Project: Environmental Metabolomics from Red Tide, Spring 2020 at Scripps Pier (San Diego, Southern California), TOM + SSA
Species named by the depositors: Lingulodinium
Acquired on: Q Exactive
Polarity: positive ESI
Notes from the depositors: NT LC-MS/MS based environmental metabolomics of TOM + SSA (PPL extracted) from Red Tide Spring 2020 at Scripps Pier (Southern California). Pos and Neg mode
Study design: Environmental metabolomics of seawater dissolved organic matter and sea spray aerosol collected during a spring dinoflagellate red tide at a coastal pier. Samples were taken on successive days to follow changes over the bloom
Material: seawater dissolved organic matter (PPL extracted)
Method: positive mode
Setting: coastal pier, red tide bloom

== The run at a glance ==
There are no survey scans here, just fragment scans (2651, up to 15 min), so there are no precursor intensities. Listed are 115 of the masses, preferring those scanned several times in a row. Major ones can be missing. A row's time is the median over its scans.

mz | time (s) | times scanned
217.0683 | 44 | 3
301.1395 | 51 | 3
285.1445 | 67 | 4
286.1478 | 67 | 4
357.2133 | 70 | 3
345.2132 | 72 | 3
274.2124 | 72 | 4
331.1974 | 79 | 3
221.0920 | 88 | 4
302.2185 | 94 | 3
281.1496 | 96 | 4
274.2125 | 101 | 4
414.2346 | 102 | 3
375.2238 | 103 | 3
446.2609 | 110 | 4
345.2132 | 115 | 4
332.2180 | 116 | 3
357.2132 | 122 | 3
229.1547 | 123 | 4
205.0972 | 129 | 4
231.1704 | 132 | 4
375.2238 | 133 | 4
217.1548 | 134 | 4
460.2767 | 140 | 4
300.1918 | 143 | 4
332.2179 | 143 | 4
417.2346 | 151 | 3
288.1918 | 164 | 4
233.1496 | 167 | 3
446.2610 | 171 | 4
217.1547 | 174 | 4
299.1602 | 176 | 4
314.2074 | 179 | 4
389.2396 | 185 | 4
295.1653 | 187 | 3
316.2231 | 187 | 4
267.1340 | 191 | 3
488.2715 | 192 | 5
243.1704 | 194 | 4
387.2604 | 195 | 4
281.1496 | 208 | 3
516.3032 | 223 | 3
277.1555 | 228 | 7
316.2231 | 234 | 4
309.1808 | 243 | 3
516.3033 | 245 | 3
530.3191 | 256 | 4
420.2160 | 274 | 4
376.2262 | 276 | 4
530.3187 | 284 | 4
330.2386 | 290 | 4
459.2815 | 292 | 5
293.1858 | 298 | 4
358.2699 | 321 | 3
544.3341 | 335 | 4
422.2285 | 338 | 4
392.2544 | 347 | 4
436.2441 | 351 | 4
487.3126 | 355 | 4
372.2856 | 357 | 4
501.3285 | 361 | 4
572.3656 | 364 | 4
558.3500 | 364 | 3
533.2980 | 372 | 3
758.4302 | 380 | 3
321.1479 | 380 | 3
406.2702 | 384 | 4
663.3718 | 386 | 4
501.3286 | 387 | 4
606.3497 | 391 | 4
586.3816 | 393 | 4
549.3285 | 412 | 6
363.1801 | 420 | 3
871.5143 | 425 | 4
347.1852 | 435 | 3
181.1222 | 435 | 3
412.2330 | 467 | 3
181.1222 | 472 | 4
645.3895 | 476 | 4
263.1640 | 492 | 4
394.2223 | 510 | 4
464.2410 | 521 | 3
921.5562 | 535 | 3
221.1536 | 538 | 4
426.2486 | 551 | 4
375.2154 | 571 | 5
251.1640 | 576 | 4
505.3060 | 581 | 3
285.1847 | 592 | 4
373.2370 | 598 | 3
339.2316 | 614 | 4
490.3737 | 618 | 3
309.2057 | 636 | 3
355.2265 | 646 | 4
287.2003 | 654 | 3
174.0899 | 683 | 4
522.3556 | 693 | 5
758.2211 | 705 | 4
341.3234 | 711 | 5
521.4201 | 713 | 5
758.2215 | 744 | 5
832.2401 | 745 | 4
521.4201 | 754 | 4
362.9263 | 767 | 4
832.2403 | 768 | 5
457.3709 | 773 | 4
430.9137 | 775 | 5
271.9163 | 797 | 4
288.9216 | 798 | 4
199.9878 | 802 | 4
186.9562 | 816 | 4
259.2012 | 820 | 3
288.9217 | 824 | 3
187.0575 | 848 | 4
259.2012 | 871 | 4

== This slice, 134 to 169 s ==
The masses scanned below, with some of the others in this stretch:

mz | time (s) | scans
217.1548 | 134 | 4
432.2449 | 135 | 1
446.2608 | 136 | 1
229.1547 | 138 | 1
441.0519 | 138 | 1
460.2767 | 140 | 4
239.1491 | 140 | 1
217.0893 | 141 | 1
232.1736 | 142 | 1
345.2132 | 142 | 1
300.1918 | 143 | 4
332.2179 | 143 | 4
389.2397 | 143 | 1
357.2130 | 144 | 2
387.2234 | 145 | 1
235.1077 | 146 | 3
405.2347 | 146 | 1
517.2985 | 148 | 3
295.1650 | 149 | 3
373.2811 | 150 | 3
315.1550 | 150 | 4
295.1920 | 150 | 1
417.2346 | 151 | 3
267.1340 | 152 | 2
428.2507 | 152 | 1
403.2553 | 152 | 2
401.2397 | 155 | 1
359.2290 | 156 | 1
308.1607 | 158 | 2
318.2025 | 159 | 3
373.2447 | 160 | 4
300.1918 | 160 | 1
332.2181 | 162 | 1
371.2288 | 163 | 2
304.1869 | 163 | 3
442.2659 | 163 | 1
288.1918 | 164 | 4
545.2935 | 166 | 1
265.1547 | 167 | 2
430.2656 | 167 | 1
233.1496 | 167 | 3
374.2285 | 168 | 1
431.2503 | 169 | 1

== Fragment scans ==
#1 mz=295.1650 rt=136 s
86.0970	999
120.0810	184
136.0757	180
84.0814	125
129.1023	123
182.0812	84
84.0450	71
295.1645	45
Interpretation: Tentatively H-Leu-Tyr-OH, CC(C)CC(N)C(=O)NC(Cc1ccc(O)cc1)C(=O)O or a related isomer (C15H22N2O4, [M+H]+). Likely class: Carboxylic acids and derivatives.
Peak assignments:
84.0450 C4H6NO+
84.0814 C5H10N+
86.0970 C5H12N+
136.0757 C8H10NO+
182.0812 C9H12NO3+
295.1645 precursor

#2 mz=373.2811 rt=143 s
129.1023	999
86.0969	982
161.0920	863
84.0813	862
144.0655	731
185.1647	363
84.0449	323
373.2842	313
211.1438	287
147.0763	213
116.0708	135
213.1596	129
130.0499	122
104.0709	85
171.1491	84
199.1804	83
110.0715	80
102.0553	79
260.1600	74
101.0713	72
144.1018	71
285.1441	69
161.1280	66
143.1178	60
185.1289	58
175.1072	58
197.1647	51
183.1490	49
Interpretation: Tentatively Leu-Lys-Leu, CC(C)CC(N)C(=O)NC(CCCCN)C(=O)NC(CC(C)C)C(=O)O or a related isomer (C18H36N4O4, [M+H]+).
Peak assignments:
84.0449 C4H6NO+
84.0813 C5H10N+
86.0969 C5H12N+
101.0713 C4H9N2O+
102.0553 C4H8NO2+
104.0709 C4H10NO2+
110.0715 C5H8N3+
116.0708 C5H10NO2+
130.0499 C5H8NO3+
143.1178 C7H15N2O+
144.0655 C6H10NO3+
144.1018 C7H14NO2+
147.0763 C5H11N2O3+
161.0920 C6H13N2O3+
161.1280 C7H17N2O2+
171.1491 C9H19N2O+
175.1072 C7H15N2O3+
183.1490 C10H19N2O+
185.1289 C9H17N2O2+
185.1647 C10H21N2O+
197.1647 C11H21N2O+
199.1804 C11H23N2O+
211.1438 C11H19N2O2+
213.1596 C11H21N2O2+
260.1600 C11H22N3O4+
373.2842 precursor

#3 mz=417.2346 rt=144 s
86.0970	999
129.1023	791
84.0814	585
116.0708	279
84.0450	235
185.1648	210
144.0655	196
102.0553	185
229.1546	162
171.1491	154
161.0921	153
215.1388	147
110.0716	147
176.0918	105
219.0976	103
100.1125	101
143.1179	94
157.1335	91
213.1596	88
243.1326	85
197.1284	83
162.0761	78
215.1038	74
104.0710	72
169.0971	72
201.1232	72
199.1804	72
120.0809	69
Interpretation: Tentative composition C18H33N4O7+.
Peak assignments:
84.0450 C4H6NO+
84.0814 C5H10N+
86.0970 C5H12N+
100.1125 C6H14N+
102.0553 C4H8NO2+
104.0710 C4H10NO2+
110.0716 C5H8N3+
116.0708 C5H10NO2+
143.1179 C7H15N2O+
144.0655 C6H10NO3+
157.1335 C8H17N2O+
161.0921 C6H13N2O3+
162.0761 C6H12NO4+
169.0971 C8H13N2O2+
171.1491 C9H19N2O+
176.0918 C7H14NO4+
185.1648 C10H21N2O+
197.1284 C10H17N2O2+
199.1804 C11H23N2O+
201.1232 C9H17N2O3+
213.1596 C11H21N2O2+
215.1038 C9H15N2O4+
215.1388 C10H19N2O3+
219.0976 C8H15N2O5+
229.1546 C11H21N2O3+

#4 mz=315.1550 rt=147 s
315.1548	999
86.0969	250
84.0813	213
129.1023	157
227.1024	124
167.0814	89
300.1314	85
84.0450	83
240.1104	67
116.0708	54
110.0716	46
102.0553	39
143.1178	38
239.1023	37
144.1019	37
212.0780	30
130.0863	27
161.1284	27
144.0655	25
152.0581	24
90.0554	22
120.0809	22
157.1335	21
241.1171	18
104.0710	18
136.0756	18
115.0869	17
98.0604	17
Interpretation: Tentative composition C14H23N2O6+.
Peak assignments:
84.0450 C4H6NO+
84.0813 C5H10N+
86.0969 C5H12N+
90.0554 C3H8NO2+
98.0604 C5H8NO+
102.0553 C4H8NO2+
104.0710 C4H10NO2+
115.0869 C5H11N2O+
116.0708 C5H10NO2+
130.0863 C6H12NO2+
136.0756 C8H10NO+
143.1178 C7H15N2O+
144.0655 C6H10NO3+
144.1019 C7H14NO2+
157.1335 C8H17N2O+
161.1284 C7H17N2O2+
167.0814 C8H11N2O2+
227.1024 C10H15N2O4+ loss of C4H8O2
239.1023 C11H15N2O4+ loss of C3H8O2
240.1104 C11H16N2O4+•
300.1314 C13H20N2O6+•
315.1548 precursor

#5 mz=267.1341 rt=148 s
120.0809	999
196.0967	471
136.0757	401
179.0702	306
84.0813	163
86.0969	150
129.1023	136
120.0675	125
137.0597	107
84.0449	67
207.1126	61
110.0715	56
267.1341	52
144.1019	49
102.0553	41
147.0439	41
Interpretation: Tentatively H-Thr-Phe-OH, CC(O)C(N)C(=O)NC(Cc1ccccc1)C(=O)O or a related isomer (C13H18N2O4, [M+H]+). Likely class: Carboxylic acids and derivatives.
Possible structures for C13H18N2O4 [M+H]+ (probability):
H-Thr-Phe-OH, CC(O)C(N)C(=O)NC(Cc1ccccc1)C(=O)O, p=0.21
none of these, p=0.79
Peak assignments:
84.0449 C4H6NO+
84.0813 C5H10N+
86.0969 C5H12N+
102.0553 C4H8NO2+
136.0757 C8H10NO+
137.0597 C8H9O2+
144.1019 C7H14NO2+
147.0439 C9H7O2+
179.0702 C10H11O3+ loss of C3H8N2O
196.0967 C10H14NO3+ loss of C3H5NO
207.1126 C11H15N2O2+ loss of C2H4O2
267.1341 precursor

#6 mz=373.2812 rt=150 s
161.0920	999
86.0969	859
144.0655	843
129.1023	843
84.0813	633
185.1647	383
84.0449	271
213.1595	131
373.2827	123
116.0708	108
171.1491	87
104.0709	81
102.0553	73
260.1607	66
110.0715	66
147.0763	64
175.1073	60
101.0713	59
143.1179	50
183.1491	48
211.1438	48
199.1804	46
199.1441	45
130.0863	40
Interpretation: Tentatively Leu-Lys-Leu, CC(C)CC(N)C(=O)NC(CCCCN)C(=O)NC(CC(C)C)C(=O)O or a related isomer (C18H36N4O4, [M+H]+).
Peak assignments:
84.0449 C4H6NO+
84.0813 C5H10N+
86.0969 C5H12N+
101.0713 C4H9N2O+
102.0553 C4H8NO2+
104.0709 C4H10NO2+
110.0715 C5H8N3+
116.0708 C5H10NO2+
130.0863 C6H12NO2+
143.1179 C7H15N2O+
144.0655 C6H10NO3+
147.0763 C5H11N2O3+
161.0920 C6H13N2O3+
171.1491 C9H19N2O+
175.1073 C7H15N2O3+
183.1491 C10H19N2O+
185.1647 C10H21N2O+
199.1441 C10H19N2O2+
199.1804 C11H23N2O+
211.1438 C11H19N2O2+
213.1595 C11H21N2O2+
260.1607 C11H22N3O4+
373.2827 precursor

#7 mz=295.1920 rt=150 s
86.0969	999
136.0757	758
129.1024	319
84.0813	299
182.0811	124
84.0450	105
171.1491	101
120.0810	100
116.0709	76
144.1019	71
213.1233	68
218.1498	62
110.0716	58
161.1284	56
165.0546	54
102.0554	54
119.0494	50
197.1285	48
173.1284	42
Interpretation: Low-mass fragments fit 110.0716 C5H8N3+, 86.0969 C5H12N+, 84.0813 C5H10N+, 84.0450 C4H6NO+. Possible markers: 86.0969 (leucine or isoleucine immonium), 84.0813 (lysine or pipecolate immonium). No formula scored well. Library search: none.

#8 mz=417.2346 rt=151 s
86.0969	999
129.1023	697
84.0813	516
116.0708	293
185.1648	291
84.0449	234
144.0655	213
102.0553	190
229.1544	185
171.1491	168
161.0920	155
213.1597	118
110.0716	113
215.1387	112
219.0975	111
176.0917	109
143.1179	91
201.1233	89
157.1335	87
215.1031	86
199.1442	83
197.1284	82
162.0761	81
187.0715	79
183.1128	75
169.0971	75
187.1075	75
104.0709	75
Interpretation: Tentative composition C18H33N4O7+.
Peak assignments:
84.0449 C4H6NO+
84.0813 C5H10N+
86.0969 C5H12N+
102.0553 C4H8NO2+
104.0709 C4H10NO2+
110.0716 C5H8N3+
116.0708 C5H10NO2+
143.1179 C7H15N2O+
144.0655 C6H10NO3+
157.1335 C8H17N2O+
161.0920 C6H13N2O3+
162.0761 C6H12NO4+
169.0971 C8H13N2O2+
171.1491 C9H19N2O+
176.0917 C7H14NO4+
183.1128 C9H15N2O2+
185.1648 C10H21N2O+
187.0715 C7H11N2O4+
187.1075 C8H15N2O3+
197.1284 C10H17N2O2+
199.1442 C10H19N2O2+
201.1233 C9H17N2O3+
213.1597 C11H21N2O2+
215.1031 C9H15N2O4+
215.1387 C10H19N2O3+
219.0975 C8H15N2O5+
229.1544 C11H21N2O3+

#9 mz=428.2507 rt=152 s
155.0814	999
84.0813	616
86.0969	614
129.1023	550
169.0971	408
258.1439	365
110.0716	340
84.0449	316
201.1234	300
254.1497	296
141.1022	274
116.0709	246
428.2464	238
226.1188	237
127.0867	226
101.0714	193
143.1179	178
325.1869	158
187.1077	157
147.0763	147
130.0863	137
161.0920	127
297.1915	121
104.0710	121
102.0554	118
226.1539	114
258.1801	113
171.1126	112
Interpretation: Low-mass fragments fit 171.1126 C8H15N2O2+, 169.0971 C8H13N2O2+, 161.0920 C6H13N2O3+, 155.0814 C7H11N2O2+, 147.0763 C5H11N2O3+, 143.1179 C7H15N2O+, 141.1022 C7H13N2O+, 130.0863 C6H12NO2+, 127.0867 C6H11N2O+, 116.0709 C5H10NO2+, 110.0716 C5H8N3+, 104.0710 C4H10NO2+, 102.0554 C4H8NO2+, 101.0714 C4H9N2O+, 86.0969 C5H12N+, 84.0813 C5H10N+, 84.0449 C4H6NO+. Possible markers: 110.0716 (histidine immonium), 86.0969 (leucine or isoleucine immonium), 84.0813 (lysine or pipecolate immonium). Formula candidates: C19H34N5O6+, score 0.12. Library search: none.

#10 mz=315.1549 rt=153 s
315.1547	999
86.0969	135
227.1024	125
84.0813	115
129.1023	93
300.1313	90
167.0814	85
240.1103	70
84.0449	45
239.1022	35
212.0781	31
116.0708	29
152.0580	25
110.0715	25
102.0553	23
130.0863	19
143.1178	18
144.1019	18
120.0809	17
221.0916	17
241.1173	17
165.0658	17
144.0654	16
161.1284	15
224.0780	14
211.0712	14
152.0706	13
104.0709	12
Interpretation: Tentative composition C14H23N2O6+.
Peak assignments:
84.0449 C4H6NO+
84.0813 C5H10N+
86.0969 C5H12N+
102.0553 C4H8NO2+
104.0709 C4H10NO2+
116.0708 C5H10NO2+
130.0863 C6H12NO2+
143.1178 C7H15N2O+
144.0654 C6H10NO3+
144.1019 C7H14NO2+
152.0580 C7H8N2O2+•
152.0706 C8H10NO2+
161.1284 C7H17N2O2+
165.0658 C8H9N2O2+
167.0814 C8H11N2O2+
211.0712 C9H11N2O4+
221.0916 C11H13N2O3+
227.1024 C10H15N2O4+ loss of C4H8O2
239.1022 C11H15N2O4+ loss of C3H8O2
240.1103 C11H16N2O4+•
300.1313 C13H20N2O6+•
315.1547 precursor

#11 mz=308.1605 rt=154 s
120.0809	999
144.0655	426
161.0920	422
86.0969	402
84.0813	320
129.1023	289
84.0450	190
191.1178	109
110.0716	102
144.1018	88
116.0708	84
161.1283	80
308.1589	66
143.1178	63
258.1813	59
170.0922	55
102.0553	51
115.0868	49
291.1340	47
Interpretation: C15H22N3O4+; most likely C15H21N3O4 as [M+H]+. No structure assigned.
Possible structures for C15H21N3O4 [M+H]+ (probability):
COC(=O)C(CCC(N)=O)NC(=O)C(N)Cc1ccccc1 (in silico), p=0.12
NC(=O)CCCC(NC(=O)C(N)Cc1ccccc1)C(=O)O (in silico), p=0.07
none of these, p=0.81
Peak assignments:
84.0450 C4H6NO+
84.0813 C5H10N+
86.0969 C5H12N+
102.0553 C4H8NO2+
110.0716 C5H8N3+
115.0868 C5H11N2O+
116.0708 C5H10NO2+
143.1178 C7H15N2O+
144.0655 C6H10NO3+
144.1018 C7H14NO2+
161.0920 C6H13N2O3+
161.1283 C7H17N2O2+
170.0922 C7H12N3O2+
191.1178 C11H15N2O+
291.1340 C15H19N2O4+ loss of NH3
308.1589 precursor

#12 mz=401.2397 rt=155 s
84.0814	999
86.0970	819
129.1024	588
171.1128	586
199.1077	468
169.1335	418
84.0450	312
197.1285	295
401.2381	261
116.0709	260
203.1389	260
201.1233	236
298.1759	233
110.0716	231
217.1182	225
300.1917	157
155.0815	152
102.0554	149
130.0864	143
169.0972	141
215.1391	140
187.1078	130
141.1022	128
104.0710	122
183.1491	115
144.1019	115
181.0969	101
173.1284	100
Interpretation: C18H33N4O6+; most likely C18H32N4O6 as [M+H]+. No structure assigned. A better scan would help confirm this.
Peak assignments:
84.0450 C4H6NO+
84.0814 C5H10N+
86.0970 C5H12N+
102.0554 C4H8NO2+
104.0710 C4H10NO2+
110.0716 C5H8N3+
116.0709 C5H10NO2+
130.0864 C6H12NO2+
141.1022 C7H13N2O+
144.1019 C7H14NO2+
155.0815 C7H11N2O2+
169.0972 C8H13N2O2+
169.1335 C9H17N2O+
171.1128 C8H15N2O2+
173.1284 C8H17N2O2+
181.0969 C9H13N2O2+
183.1491 C10H19N2O+
187.1078 C8H15N2O3+
197.1285 C10H17N2O2+
199.1077 C9H15N2O3+
201.1233 C9H17N2O3+
203.1389 C9H19N2O3+
215.1391 C10H19N2O3+
217.1182 C9H17N2O4+
298.1759 C14H24N3O4+
300.1917 C14H26N3O4+
401.2381 precursor

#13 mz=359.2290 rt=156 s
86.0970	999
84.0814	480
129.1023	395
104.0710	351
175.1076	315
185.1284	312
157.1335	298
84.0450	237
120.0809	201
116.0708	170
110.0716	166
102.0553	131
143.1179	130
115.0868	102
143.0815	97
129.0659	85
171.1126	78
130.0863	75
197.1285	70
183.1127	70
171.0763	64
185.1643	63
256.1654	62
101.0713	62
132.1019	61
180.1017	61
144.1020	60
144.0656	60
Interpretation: C16H31N4O5+; most likely C16H30N4O5 as [M+H]+. No structure assigned.
Peak assignments:
84.0450 C4H6NO+
84.0814 C5H10N+
86.0970 C5H12N+
101.0713 C4H9N2O+
102.0553 C4H8NO2+
104.0710 C4H10NO2+
110.0716 C5H8N3+
115.0868 C5H11N2O+
116.0708 C5H10NO2+
129.0659 C5H9N2O2+
130.0863 C6H12NO2+
132.1019 C6H14NO2+
143.0815 C6H11N2O2+
143.1179 C7H15N2O+
144.0656 C6H10NO3+
144.1020 C7H14NO2+
157.1335 C8H17N2O+
171.0763 C7H11N2O3+
171.1126 C8H15N2O2+
175.1076 C7H15N2O3+
180.1017 C10H14NO2+
183.1127 C9H15N2O2+
185.1284 C9H17N2O2+
185.1643 C10H21N2O+
197.1285 C10H17N2O2+
256.1654 C12H22N3O3+

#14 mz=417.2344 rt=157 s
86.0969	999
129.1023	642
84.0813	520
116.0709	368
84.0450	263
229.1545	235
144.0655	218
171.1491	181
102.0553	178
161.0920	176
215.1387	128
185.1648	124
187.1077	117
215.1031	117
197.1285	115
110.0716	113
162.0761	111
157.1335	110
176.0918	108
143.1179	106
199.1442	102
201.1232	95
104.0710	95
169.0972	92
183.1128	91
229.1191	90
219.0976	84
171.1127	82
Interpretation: Tentative composition C18H33N4O7+.
Peak assignments:
84.0450 C4H6NO+
84.0813 C5H10N+
86.0969 C5H12N+
102.0553 C4H8NO2+
104.0710 C4H10NO2+
110.0716 C5H8N3+
116.0709 C5H10NO2+
143.1179 C7H15N2O+
144.0655 C6H10NO3+
157.1335 C8H17N2O+
161.0920 C6H13N2O3+
162.0761 C6H12NO4+
169.0972 C8H13N2O2+
171.1127 C8H15N2O2+
171.1491 C9H19N2O+
176.0918 C7H14NO4+
183.1128 C9H15N2O2+
185.1648 C10H21N2O+
187.1077 C8H15N2O3+
197.1285 C10H17N2O2+
199.1442 C10H19N2O2+
201.1232 C9H17N2O3+
215.1031 C9H15N2O4+
215.1387 C10H19N2O3+
219.0976 C8H15N2O5+
229.1191 C10H17N2O4+
229.1545 C11H21N2O3+

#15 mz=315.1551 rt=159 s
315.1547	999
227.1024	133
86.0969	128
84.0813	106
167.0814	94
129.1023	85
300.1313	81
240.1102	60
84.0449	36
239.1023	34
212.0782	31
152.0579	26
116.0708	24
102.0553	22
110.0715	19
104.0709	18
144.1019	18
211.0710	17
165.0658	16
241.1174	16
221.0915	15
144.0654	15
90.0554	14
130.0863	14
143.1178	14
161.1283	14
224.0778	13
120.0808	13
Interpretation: Tentative composition C14H23N2O6+.
Peak assignments:
84.0449 C4H6NO+
84.0813 C5H10N+
86.0969 C5H12N+
90.0554 C3H8NO2+
102.0553 C4H8NO2+
104.0709 C4H10NO2+
116.0708 C5H10NO2+
130.0863 C6H12NO2+
143.1178 C7H15N2O+
144.0654 C6H10NO3+
144.1019 C7H14NO2+
152.0579 C7H8N2O2+•
161.1283 C7H17N2O2+
165.0658 C8H9N2O2+
167.0814 C8H11N2O2+
211.0710 C9H11N2O4+
221.0915 C11H13N2O3+
227.1024 C10H15N2O4+ loss of C4H8O2
239.1023 C11H15N2O4+ loss of C3H8O2
240.1102 C11H16N2O4+•
300.1313 C13H20N2O6+•
315.1547 precursor

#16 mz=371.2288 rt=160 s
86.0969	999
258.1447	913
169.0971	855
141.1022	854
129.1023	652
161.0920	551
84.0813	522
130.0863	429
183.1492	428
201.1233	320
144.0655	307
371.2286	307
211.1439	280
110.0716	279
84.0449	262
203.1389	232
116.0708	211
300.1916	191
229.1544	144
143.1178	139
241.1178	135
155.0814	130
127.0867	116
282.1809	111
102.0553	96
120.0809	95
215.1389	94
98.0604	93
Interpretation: Tentative composition C17H31N4O5+.
Peak assignments:
84.0449 C4H6NO+
84.0813 C5H10N+
86.0969 C5H12N+
98.0604 C5H8NO+
102.0553 C4H8NO2+
110.0716 C5H8N3+
116.0708 C5H10NO2+
127.0867 C6H11N2O+
130.0863 C6H12NO2+
141.1022 C7H13N2O+
143.1178 C7H15N2O+
144.0655 C6H10NO3+
155.0814 C7H11N2O2+
161.0920 C6H13N2O3+
169.0971 C8H13N2O2+
183.1492 C10H19N2O+
201.1233 C9H17N2O3+
203.1389 C9H19N2O3+
211.1439 C11H19N2O2+
215.1389 C10H19N2O3+
229.1544 C11H21N2O3+
241.1178 C11H17N2O4+
258.1447 C11H20N3O4+
282.1809 C14H24N3O3+ loss of C3H7NO2
300.1916 C14H26N3O4+ loss of C3H5NO
371.2286 precursor

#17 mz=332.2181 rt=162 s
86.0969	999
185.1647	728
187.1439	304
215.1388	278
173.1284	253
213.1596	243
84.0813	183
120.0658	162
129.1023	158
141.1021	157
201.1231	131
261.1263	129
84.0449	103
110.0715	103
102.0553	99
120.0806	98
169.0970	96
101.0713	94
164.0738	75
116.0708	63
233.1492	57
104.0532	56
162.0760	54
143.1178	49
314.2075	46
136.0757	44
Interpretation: C15H30N3O5+; most likely C15H29N3O5 as [M+H]+. No structure assigned.
Possible structures for C15H29N3O5 [M+H]+ (probability):
Leu-Val-Thr, CC(C)CC(N)C(=O)NC(C(=O)NC(C(=O)O)C(C)O)C(C)C, p=0.06
Val-Ile-Thr, CCC(C)C(NC(=O)C(N)C(C)C)C(=O)NC(C(=O)O)C(C)O, p=0.04
Val-Leu-Thr, CC(C)CC(NC(=O)C(N)C(C)C)C(=O)NC(C(=O)O)C(C)O, p=0.03
Leu-Thr-Val, CC(C)CC(N)C(=O)NC(C(=O)NC(C(=O)O)C(C)C)C(C)O, p=0.03
none of these, p=0.84
Peak assignments:
84.0449 C4H6NO+
84.0813 C5H10N+
86.0969 C5H12N+
101.0713 C4H9N2O+
102.0553 C4H8NO2+
110.0715 C5H8N3+
116.0708 C5H10NO2+
136.0757 C8H10NO+
141.1021 C7H13N2O+
143.1178 C7H15N2O+
162.0760 C6H12NO4+
169.0970 C8H13N2O2+
173.1284 C8H17N2O2+
185.1647 C10H21N2O+
187.1439 C9H19N2O2+
201.1231 C9H17N2O3+
213.1596 C11H21N2O2+
215.1388 C10H19N2O3+
233.1492 C10H21N2O4+ loss of C5H9NO
314.2075 C15H28N3O4+ loss of H2O

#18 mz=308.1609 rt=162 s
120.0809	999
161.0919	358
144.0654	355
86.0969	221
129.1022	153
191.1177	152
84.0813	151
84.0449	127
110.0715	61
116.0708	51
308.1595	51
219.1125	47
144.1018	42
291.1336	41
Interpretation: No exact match. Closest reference: Phe-Gln, NC(=O)CCC(NC(=O)C(N)Cc1ccccc1)C(=O)O ([M+H]+ 294.1448), shifted by +14.0157 (+CH2). 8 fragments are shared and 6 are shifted. That gives C15H21N3O4 ([M+H]+). The scaffold is a hypothesis.
Peak assignments:
84.0449 C4H6NO+
84.0813 C5H10N+
86.0969 C5H12N+
144.0654 C6H10NO3+
144.1018 C7H14NO2+
161.0919 C6H13N2O3+
191.1177 C11H15N2O+
219.1125 C12H15N2O2+ loss of C3H7NO2
291.1336 C15H19N2O4+ loss of NH3
308.1595 precursor

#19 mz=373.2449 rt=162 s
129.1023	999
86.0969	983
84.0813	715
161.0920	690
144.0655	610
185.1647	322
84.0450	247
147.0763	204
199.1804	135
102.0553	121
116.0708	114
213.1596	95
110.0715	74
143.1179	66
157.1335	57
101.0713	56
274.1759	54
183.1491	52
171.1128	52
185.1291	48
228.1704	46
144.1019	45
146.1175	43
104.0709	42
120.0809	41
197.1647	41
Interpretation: C17H33N4O5+; most likely C17H32N4O5 as [M+H]+. No structure assigned.
Peak assignments:
84.0450 C4H6NO+
84.0813 C5H10N+
86.0969 C5H12N+
101.0713 C4H9N2O+
102.0553 C4H8NO2+
104.0709 C4H10NO2+
110.0715 C5H8N3+
116.0708 C5H10NO2+
143.1179 C7H15N2O+
144.0655 C6H10NO3+
144.1019 C7H14NO2+
146.1175 C7H16NO2+
147.0763 C5H11N2O3+
157.1335 C8H17N2O+
161.0920 C6H13N2O3+
171.1128 C8H15N2O2+
183.1491 C10H19N2O+
185.1291 C9H17N2O2+
185.1647 C10H21N2O+
197.1647 C11H21N2O+
199.1804 C11H23N2O+
213.1596 C11H21N2O2+
228.1704 C11H22N3O2+
274.1759 C12H24N3O4+ loss of C5H9NO

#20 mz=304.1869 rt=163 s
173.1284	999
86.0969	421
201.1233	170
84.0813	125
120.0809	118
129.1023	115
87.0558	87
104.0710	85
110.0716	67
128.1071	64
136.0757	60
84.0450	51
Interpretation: C13H26N3O5+; most likely C13H25N3O5 as [M+H]+. No structure assigned.
Peak assignments:
84.0450 C4H6NO+
84.0813 C5H10N+
86.0969 C5H12N+
87.0558 C3H7N2O+
104.0710 C4H10NO2+
110.0716 C5H8N3+
128.1071 C7H14NO+
136.0757 C8H10NO+
173.1284 C8H17N2O2+
201.1233 C9H17N2O3+

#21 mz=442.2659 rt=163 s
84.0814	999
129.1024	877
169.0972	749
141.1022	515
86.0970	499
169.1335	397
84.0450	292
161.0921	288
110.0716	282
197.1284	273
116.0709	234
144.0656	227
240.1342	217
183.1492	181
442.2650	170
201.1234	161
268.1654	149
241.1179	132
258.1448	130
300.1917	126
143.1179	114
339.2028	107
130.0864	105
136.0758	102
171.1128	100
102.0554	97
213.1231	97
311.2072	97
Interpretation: Tentative composition C20H36N5O6+.
Peak assignments:
84.0450 C4H6NO+
84.0814 C5H10N+
86.0970 C5H12N+
102.0554 C4H8NO2+
110.0716 C5H8N3+
116.0709 C5H10NO2+
130.0864 C6H12NO2+
136.0758 C8H10NO+
141.1022 C7H13N2O+
143.1179 C7H15N2O+
144.0656 C6H10NO3+
161.0921 C6H13N2O3+
169.0972 C8H13N2O2+
169.1335 C9H17N2O+
171.1128 C8H15N2O2+
183.1492 C10H19N2O+
197.1284 C10H17N2O2+
201.1234 C9H17N2O3+
213.1231 C10H17N2O3+
240.1342 C11H18N3O3+
241.1179 C11H17N2O4+
258.1448 C11H20N3O4+
268.1654 C13H22N3O3+
300.1917 C14H26N3O4+
311.2072 C15H27N4O3+
339.2028 C16H27N4O4+
442.2650 precursor

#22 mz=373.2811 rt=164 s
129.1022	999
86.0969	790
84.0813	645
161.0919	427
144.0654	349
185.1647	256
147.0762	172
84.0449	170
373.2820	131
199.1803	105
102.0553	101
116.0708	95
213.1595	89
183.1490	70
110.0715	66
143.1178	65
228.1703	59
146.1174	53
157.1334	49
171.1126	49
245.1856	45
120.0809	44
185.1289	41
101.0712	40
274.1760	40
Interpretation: Tentatively Leu-Lys-Leu, CC(C)CC(N)C(=O)NC(CCCCN)C(=O)NC(CC(C)C)C(=O)O or a related isomer (C18H36N4O4, [M+H]+).
Peak assignments:
84.0449 C4H6NO+
84.0813 C5H10N+
86.0969 C5H12N+
101.0712 C4H9N2O+
102.0553 C4H8NO2+
110.0715 C5H8N3+
116.0708 C5H10NO2+
143.1178 C7H15N2O+
144.0654 C6H10NO3+
146.1174 C7H16NO2+
147.0762 C5H11N2O3+
157.1334 C8H17N2O+
161.0919 C6H13N2O3+
171.1126 C8H15N2O2+
183.1490 C10H19N2O+
185.1289 C9H17N2O2+
185.1647 C10H21N2O+
199.1803 C11H23N2O+
213.1595 C11H21N2O2+
228.1703 C11H22N3O2+
245.1856 C12H25N2O3+
274.1760 C12H24N3O4+ loss of C6H13N
373.2820 precursor

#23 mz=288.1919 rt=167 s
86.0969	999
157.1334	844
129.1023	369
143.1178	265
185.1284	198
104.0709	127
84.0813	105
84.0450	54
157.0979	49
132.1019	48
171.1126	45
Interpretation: C13H26N3O4+; most likely C13H25N3O4 as [M+H]+. No structure assigned. Likely class: Polypeptides.
Peak assignments:
84.0450 C4H6NO+
84.0813 C5H10N+
86.0969 C5H12N+
104.0709 C4H10NO2+
132.1019 C6H14NO2+
143.1178 C7H15N2O+
157.0979 C7H13N2O2+
157.1334 C8H17N2O+
171.1126 C8H15N2O2+
185.1284 C9H17N2O2+

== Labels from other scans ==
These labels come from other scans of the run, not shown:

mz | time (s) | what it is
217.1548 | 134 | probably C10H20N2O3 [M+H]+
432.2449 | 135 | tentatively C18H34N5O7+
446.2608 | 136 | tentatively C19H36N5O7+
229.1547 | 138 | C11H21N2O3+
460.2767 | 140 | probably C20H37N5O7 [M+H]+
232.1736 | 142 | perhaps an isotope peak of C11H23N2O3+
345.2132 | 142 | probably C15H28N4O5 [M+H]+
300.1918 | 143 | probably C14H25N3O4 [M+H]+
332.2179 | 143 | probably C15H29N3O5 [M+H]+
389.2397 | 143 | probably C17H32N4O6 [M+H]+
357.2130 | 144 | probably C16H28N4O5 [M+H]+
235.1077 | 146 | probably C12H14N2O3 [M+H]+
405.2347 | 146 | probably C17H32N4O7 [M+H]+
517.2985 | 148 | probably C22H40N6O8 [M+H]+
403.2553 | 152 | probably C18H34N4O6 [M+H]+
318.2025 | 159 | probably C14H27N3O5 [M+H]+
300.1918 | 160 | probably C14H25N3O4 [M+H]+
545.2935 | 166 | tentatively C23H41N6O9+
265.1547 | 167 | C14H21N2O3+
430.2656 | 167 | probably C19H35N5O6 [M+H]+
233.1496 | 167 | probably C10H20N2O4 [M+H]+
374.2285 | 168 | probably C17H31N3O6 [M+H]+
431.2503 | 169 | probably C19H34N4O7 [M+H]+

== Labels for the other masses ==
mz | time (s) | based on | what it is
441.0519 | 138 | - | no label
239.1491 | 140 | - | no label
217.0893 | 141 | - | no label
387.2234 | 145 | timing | probably [M+H-H2O]+ of the molecule that gives 405.2347 (C17H32N4O7)
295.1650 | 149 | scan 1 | tentatively H-Leu-Tyr-OH or an isomer, C15H22N2O4 [M+H]+
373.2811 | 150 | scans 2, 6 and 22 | tentatively Leu-Lys-Leu or an isomer, C18H36N4O4 [M+H]+
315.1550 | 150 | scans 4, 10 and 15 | tentatively C14H23N2O6+
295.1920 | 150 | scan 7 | no label
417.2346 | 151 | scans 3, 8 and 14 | tentatively C18H33N4O7+
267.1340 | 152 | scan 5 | tentatively H-Thr-Phe-OH or an isomer, C13H18N2O4 [M+H]+
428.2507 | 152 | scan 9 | no label
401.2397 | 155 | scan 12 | probably C18H32N4O6 [M+H]+
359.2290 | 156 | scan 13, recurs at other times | probably C16H30N4O5 [M+H]+ (perhaps background, or a peak's tail)
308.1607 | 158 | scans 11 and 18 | probably C15H21N3O4 [M+H]+
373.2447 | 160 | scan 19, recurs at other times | probably C17H32N4O5 [M+H]+ (perhaps background, or a peak's tail)
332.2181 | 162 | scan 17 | probably C15H29N3O5 [M+H]+
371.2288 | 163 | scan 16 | tentatively C17H31N4O5+
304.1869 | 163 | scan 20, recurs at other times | probably C13H25N3O5 [M+H]+ (perhaps background, or a peak's tail)
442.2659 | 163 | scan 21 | tentatively C20H36N5O6+
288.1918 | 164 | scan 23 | probably C13H25N3O4 [M+H]+

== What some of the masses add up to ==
- At 146 s, 2 masses probably come from one molecule, C17H32N4O7: 405.2347 [M+H]+ and 387.2234 [M+H-H2O]+.